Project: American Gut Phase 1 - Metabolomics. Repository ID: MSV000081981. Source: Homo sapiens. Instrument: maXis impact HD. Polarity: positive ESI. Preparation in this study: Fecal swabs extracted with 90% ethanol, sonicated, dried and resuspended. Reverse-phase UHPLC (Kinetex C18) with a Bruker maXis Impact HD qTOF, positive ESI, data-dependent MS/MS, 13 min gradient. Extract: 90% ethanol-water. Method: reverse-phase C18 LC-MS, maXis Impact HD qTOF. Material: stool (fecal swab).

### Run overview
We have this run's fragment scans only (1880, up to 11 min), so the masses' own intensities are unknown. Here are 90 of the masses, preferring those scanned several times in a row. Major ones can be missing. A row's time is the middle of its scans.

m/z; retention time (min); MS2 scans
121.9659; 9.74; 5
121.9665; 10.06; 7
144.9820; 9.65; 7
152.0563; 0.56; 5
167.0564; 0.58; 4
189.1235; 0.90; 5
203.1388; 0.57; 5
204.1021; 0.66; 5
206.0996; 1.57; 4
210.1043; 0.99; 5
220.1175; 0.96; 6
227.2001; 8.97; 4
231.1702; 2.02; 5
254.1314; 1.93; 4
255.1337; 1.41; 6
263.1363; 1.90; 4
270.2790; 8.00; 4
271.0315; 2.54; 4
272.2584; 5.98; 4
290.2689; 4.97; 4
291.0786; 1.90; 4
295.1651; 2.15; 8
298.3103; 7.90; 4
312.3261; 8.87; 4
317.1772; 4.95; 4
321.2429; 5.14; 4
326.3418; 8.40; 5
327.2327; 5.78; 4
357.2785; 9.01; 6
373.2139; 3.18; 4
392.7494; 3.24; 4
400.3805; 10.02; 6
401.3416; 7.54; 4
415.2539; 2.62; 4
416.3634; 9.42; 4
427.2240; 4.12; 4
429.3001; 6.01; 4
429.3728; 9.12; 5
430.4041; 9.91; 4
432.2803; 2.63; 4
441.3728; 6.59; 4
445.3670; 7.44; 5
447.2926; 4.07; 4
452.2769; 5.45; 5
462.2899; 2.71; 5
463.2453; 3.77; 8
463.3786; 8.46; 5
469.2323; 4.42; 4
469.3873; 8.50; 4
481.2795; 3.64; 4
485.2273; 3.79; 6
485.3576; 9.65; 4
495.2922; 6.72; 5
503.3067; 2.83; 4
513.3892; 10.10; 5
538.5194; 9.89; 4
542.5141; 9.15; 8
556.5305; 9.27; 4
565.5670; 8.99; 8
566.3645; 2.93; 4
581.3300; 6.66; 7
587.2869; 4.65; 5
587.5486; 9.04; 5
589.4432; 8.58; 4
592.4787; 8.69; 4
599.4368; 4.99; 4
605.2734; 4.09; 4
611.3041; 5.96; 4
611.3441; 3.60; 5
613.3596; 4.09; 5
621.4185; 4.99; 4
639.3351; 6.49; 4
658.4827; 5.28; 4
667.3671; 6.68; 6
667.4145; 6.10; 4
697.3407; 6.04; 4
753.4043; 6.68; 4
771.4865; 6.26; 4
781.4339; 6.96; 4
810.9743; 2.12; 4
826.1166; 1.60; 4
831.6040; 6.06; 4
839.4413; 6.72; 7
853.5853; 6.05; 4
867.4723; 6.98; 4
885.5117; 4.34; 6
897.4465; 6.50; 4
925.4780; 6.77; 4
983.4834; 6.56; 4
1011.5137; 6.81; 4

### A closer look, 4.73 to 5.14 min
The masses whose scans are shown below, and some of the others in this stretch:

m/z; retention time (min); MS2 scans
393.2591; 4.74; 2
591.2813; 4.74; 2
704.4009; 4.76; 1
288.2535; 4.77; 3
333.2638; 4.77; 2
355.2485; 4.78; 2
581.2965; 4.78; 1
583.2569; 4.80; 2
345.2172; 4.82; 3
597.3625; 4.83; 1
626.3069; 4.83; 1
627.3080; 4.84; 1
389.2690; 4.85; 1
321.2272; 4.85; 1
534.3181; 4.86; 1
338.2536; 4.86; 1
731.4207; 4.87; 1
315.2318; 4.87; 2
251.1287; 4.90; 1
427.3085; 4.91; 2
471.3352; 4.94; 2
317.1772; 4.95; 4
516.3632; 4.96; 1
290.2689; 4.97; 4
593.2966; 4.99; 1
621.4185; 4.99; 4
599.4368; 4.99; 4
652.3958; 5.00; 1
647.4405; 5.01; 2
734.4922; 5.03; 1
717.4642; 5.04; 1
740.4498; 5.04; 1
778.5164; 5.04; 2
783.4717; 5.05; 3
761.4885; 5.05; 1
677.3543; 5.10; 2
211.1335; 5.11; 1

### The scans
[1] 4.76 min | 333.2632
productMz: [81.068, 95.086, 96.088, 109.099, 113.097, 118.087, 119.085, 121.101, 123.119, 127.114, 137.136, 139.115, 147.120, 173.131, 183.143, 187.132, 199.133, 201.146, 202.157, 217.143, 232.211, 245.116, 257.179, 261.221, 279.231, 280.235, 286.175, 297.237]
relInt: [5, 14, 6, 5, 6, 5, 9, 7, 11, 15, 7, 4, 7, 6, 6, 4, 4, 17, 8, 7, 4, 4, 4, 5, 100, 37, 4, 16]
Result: Likely formula C18H36O5 ([M+H]+, ion C18H37O5+). This scan alone may not settle the call. Estimated probability 0.74.
Assigned peaks: 95.086 = C7H11+; 113.097 = C7H13O+; 119.085 = C9H11+; 121.101 = C9H13+; 217.143 = C11H21O4+; 261.221 = C18H29O+; 279.231 = C18H31O2+ (loss of 3 H2O)

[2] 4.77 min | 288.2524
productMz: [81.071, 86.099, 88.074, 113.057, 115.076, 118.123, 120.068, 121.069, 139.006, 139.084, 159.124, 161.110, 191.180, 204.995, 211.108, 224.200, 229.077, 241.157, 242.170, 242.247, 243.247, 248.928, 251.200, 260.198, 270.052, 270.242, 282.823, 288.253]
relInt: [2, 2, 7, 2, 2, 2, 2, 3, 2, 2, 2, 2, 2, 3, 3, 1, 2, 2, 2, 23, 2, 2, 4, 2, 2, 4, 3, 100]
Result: Likely formula C16H33NO3 ([M+H]+, ion C16H34NO3+). Estimated probability 0.84. Likely class: Carboxylic acids and derivatives.
Assigned peaks: 115.076 = C6H11O2+; 118.123 = C6H16NO+; 191.180 = C14H23+; 224.200 = C14H26NO+; 242.247 = C15H32NO+ (loss of CH2O2); 270.242 = C16H32NO2+ (loss of H2O); 288.253 = C16H34NO3+ (precursor)

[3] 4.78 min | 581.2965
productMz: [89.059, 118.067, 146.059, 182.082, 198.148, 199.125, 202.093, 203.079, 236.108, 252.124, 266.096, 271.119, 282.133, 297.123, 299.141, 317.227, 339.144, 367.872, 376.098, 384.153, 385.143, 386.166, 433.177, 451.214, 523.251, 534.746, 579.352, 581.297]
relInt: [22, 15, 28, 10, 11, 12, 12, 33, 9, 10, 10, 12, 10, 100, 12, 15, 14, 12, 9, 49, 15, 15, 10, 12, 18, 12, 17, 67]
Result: Tentative composition C31H41N4O7+. This scan alone may not settle the call. Estimated probability 0.72.
Assigned peaks: 146.059 = C7H6N4+•; 182.082 = C9H12NO3+; 198.148 = C11H20NO2+; 236.108 = C16H14NO+; 252.124 = C13H18NO4+; 266.096 = C20H12N+; 271.119 = C14H15N4O2+; 282.133 = C14H20NO5+; 297.123 = C17H17N2O3+; 317.227 = C24H29+; 386.166 = C29H22O+•; 581.297 = C31H41N4O7+ (precursor)

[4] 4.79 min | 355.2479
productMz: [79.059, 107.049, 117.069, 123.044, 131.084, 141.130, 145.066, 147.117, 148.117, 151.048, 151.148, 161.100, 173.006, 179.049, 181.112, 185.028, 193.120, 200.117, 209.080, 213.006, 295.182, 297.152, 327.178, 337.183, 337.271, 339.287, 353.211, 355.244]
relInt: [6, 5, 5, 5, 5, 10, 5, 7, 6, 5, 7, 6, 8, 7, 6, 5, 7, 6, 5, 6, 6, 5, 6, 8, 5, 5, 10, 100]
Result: Appears at about the same time as scan 1, and together they fit one molecule, C18H36O5, as [M+H]+ there and [M+Na]+ here. That would make the ion C18H36NaO5+.

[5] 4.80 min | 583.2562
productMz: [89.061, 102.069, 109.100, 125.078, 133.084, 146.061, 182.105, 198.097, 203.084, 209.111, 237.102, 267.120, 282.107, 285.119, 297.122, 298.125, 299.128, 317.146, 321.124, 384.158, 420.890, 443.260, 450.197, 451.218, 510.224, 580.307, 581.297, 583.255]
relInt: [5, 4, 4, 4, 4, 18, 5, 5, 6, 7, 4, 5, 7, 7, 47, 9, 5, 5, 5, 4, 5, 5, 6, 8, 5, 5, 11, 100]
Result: Tentative composition C33H35N4O6+. This scan alone may not settle the call. Estimated probability 0.80.
Assigned peaks: 182.105 = C9H14N2O2+•; 198.097 = C6H16NO6+; 203.084 = C16H11+; 237.102 = C15H13N2O+; 282.107 = C12H16N3O5+; 285.119 = C11H17N4O5+; 297.122 = C17H17N2O3+; 317.146 = C12H21N4O6+; 321.124 = C19H17N2O3+; 443.260 = C30H35O3+; 450.197 = C32H24N3+; 510.224 = C30H30N4O4+•; 583.255 = C33H35N4O6+ (precursor)

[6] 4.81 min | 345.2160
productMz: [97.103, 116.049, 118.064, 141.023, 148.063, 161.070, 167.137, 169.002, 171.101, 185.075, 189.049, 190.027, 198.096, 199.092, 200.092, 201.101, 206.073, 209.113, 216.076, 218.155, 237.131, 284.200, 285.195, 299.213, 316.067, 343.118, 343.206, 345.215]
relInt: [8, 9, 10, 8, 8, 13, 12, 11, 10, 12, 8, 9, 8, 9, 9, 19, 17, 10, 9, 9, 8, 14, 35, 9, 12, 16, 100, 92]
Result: Tentative composition C20H29N2O3+. This scan alone may not settle the call.

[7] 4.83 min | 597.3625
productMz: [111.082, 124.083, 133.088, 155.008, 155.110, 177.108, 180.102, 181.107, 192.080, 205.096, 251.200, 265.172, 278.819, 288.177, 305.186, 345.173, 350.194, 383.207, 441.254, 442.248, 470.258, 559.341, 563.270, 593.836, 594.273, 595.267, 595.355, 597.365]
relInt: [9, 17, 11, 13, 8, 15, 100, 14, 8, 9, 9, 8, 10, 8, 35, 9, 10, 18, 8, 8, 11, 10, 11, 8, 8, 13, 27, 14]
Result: [M+H]+ of C33H48N4O6; best candidate, uncertain: Stercobilinogen, CCC1C(=O)NC(Cc2[nH]c(Cc3[nH]c(CC4NC(=O)C(C)C4CC)c(C)c3CCC(=O)O)c(CCC(=O)O)c2C)C1C. This scan alone may not settle the call. Estimated probability 0.67.
Chance of each structure for C33H48N4O6 [M+H]+: Stercobilinogen, CCC1C(=O)NC(Cc2[nH]c(Cc3[nH]c(CC4NC(=O)C(C)C4CC)c(C)c3CCC(=O)O)c(CCC(=O)O)c2C)C1C: 0.67; none of these: 0.33
Assigned peaks: 155.008 = C5H3N2O4+; 180.102 = C10H14NO2+; 192.080 = C14H10N+; 205.096 = C11H13N2O2+; 251.200 = C16H27O2+; 305.186 = C17H25N2O3+; 383.207 = C21H27N4O3+; 470.258 = C30H34N2O3+•; 597.365 = C33H49N4O6+ (precursor)

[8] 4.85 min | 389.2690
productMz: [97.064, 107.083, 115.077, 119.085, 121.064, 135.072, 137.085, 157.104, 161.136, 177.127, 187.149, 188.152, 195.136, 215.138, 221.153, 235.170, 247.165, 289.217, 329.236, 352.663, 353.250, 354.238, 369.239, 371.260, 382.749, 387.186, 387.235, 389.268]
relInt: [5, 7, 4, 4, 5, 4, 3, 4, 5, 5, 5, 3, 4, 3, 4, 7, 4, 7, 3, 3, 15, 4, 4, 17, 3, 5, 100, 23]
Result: Likely formula C24H36O4 ([M+H]+, ion C24H37O4+). Some main peaks are unassigned, so the spectrum may be mixed.

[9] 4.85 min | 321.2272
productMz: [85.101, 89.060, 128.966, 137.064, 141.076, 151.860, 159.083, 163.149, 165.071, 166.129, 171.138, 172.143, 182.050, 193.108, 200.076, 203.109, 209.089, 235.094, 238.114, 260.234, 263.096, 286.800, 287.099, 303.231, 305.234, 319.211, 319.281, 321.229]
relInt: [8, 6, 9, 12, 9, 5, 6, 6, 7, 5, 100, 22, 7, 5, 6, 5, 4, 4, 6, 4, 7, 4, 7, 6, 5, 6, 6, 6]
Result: Tentative composition C16H33O6+. Estimated probability 0.60.
Chance of each structure for C16H32O6 [M+H]+: 2-[2-[2-(2-hydroxyethoxy)ethoxy]ethoxy]ethyl octanoate, CCCCCCCC(=O)OCCOCCOCCOCCO: 0.38; CCCCC(CC)C(=O)OCCOCCOCCOCCO: 0.05; none of these: 0.57
Assigned peaks: 85.101 = C6H13+; 89.060 = C4H9O2+; 171.138 = C10H19O2+; 193.108 = C8H17O5+; 321.229 = C16H33O6+ (precursor)

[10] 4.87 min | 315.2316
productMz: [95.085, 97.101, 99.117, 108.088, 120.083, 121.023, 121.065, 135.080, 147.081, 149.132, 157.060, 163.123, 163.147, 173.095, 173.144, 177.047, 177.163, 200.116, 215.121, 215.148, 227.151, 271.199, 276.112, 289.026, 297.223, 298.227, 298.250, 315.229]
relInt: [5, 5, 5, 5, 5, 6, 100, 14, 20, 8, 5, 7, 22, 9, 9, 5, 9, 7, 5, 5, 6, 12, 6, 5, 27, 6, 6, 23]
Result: Composition C21H31O2+; not identified further. This scan alone may not settle the call. Estimated probability 0.94.
Chance of each structure for C21H30O2 [M+H]+: CCC1(O)CCC2C3CCC4=CC(=O)C=CC4(C)C3CCC21C: 0.10; CCC1CC2C3CCc4cc(OC)ccc4C3CCC2(C)C1O: 0.03; CC12C=CC(=O)C=C1CCC1C2CCC2(C)C(CCO)CCC12 (in silico): 0.03; none of these: 0.84
Assigned peaks: 95.085 = C7H11+; 97.101 = C7H13+; 99.117 = C7H15+; 121.065 = C8H9O+; 135.080 = C9H11O+; 147.081 = C10H11O+; 149.132 = C11H17+; 163.147 = C12H19+; 173.095 = C12H13O+; 177.163 = C13H21+; 315.229 = C21H31O2+ (precursor)

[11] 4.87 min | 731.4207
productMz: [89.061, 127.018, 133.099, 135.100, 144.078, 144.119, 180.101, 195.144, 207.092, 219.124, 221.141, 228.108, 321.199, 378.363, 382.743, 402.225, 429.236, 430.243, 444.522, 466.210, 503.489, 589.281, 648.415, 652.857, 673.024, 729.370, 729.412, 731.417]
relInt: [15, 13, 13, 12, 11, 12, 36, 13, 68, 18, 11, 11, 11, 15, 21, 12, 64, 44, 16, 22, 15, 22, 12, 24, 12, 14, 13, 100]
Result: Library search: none. No confident formula. Low-mass fragments fit 89.061 C4H9O2+.

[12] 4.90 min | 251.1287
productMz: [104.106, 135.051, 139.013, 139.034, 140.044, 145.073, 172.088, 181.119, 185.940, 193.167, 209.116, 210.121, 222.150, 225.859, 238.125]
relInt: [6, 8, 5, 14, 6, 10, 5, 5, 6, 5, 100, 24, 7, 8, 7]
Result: Likely formula C14H18O4 ([M+H]+, ion C14H19O4+). This scan alone may not settle the call. Estimated probability 0.89.
Assigned peaks: 209.116 = C12H17O3+ (loss of C2H2O)

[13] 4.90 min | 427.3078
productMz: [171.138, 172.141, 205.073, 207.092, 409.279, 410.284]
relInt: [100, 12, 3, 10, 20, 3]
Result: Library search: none. Tentative formulas, best first: C25H39N4O2+, score 0.25; C23H44N2O3P+, score 0.08.

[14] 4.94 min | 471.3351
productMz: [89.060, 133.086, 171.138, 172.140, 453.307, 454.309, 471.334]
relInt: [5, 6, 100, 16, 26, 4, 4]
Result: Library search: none. Tentative formulas, best first: C27H43N4O3+, score 0.11. Low-mass fragments fit 89.060 C4H9O2+.

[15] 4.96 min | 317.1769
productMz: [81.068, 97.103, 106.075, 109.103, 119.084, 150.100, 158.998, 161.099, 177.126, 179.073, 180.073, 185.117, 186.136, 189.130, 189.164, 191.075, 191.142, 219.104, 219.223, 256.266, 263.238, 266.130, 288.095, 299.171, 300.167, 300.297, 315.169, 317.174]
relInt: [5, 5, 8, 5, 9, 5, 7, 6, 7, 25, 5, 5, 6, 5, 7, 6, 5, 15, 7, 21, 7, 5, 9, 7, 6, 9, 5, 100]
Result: Composition C19H25O4+; not identified further. This scan alone may not settle the call.

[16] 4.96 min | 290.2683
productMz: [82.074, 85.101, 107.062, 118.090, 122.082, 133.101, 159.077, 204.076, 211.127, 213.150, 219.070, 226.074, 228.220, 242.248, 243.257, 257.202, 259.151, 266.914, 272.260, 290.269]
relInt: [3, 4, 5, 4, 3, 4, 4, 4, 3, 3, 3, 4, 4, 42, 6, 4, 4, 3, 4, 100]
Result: Composition C16H36NO3+; not identified further. Estimated probability 0.95.
Assigned peaks: 85.101 = C6H13+; 122.082 = C4H12NO3+; 133.101 = C10H13+; 242.248 = C15H32NO+ (loss of CH4O2); 272.260 = C16H34NO2+ (loss of H2O); 290.269 = C16H36NO3+ (precursor)

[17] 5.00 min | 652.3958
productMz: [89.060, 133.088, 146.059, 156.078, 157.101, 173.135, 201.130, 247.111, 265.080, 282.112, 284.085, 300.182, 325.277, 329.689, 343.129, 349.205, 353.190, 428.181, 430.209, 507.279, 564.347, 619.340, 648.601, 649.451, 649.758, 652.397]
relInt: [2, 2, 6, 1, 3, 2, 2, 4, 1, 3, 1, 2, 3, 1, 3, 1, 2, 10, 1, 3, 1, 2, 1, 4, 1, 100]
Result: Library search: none. No confident formula. Low-mass fragments fit 157.101 C12H13+, 89.060 C4H9O2+.

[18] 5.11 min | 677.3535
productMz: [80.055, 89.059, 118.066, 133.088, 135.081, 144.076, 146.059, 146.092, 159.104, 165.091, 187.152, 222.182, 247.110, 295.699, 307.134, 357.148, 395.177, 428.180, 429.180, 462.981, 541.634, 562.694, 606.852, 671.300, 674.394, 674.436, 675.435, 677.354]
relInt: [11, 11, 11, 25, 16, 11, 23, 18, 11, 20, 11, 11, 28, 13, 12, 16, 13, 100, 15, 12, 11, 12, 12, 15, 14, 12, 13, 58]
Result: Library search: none. No confident formula. Low-mass fragments fit 146.092 C5H12N3O2+, 144.076 C5H10N3O2+, 135.081 C9H11O+, 118.066 C8H8N+.

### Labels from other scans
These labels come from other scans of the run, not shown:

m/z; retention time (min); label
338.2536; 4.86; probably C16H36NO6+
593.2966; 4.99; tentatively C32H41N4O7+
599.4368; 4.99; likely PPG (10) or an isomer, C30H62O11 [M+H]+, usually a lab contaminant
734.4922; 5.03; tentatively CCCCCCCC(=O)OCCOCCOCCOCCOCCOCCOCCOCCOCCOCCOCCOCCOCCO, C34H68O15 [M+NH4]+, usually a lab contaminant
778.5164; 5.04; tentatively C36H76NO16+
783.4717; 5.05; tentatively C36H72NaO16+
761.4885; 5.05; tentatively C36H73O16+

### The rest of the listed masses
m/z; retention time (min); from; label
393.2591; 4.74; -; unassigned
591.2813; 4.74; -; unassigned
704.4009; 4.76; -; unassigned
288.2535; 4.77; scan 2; probably C16H33NO3 [M+H]+
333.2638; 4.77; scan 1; probably C18H36O5 [M+H]+
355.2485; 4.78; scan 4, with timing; probably [M+Na]+ of the molecule that gives 333.2638 (C18H36O5)
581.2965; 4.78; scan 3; tentatively C31H41N4O7+
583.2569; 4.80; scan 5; tentatively C33H35N4O6+
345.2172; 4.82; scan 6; tentatively C20H29N2O3+
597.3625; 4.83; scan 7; tentatively Stercobilinogen, C33H48N4O6 [M+H]+
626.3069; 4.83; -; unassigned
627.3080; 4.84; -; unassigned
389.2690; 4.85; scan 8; probably C24H36O4 [M+H]+ (the spectrum may be mixed)
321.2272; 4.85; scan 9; tentatively C16H33O6+
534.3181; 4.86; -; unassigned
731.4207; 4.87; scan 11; unassigned
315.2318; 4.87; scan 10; probably C21H31O2+
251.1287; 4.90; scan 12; probably C14H18O4 [M+H]+
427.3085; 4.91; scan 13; unassigned
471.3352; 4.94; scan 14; unassigned
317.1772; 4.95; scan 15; probably C19H25O4+
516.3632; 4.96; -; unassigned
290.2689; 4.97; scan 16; C16H36NO3+
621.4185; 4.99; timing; probably [M+Na]+ of the molecule that gives 599.4368 (likely PPG (10) or an isomer), usually a lab contaminant
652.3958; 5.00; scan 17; unassigned
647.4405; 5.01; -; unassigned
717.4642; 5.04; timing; probably [M+H]+ of the molecule that gives 734.4922 (C34H68O15), usually a lab contaminant
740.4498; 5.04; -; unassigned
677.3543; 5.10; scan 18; unassigned
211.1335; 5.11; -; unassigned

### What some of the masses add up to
- At 4.77 min, 2 masses probably come from one molecule, C18H36O5: 333.2638 [M+H]+ and 355.2485 [M+Na]+.
- At 4.99 min, 2 masses probably come from one molecule, likely PPG (10) or an isomer (C30H62O11), usually a lab contaminant: 599.4368 [M+H]+ and 621.4185 [M+Na]+.
- At 5.03 min, 2 masses probably come from one molecule, tentatively CCCCCCCC(=O)OCCOCCOCCOCCOCCOCCOCCOCCOCCOCCOCCOCCOCCO (C34H68O15), usually a lab contaminant: 734.4922 [M+NH4]+ and 717.4642 [M+H]+.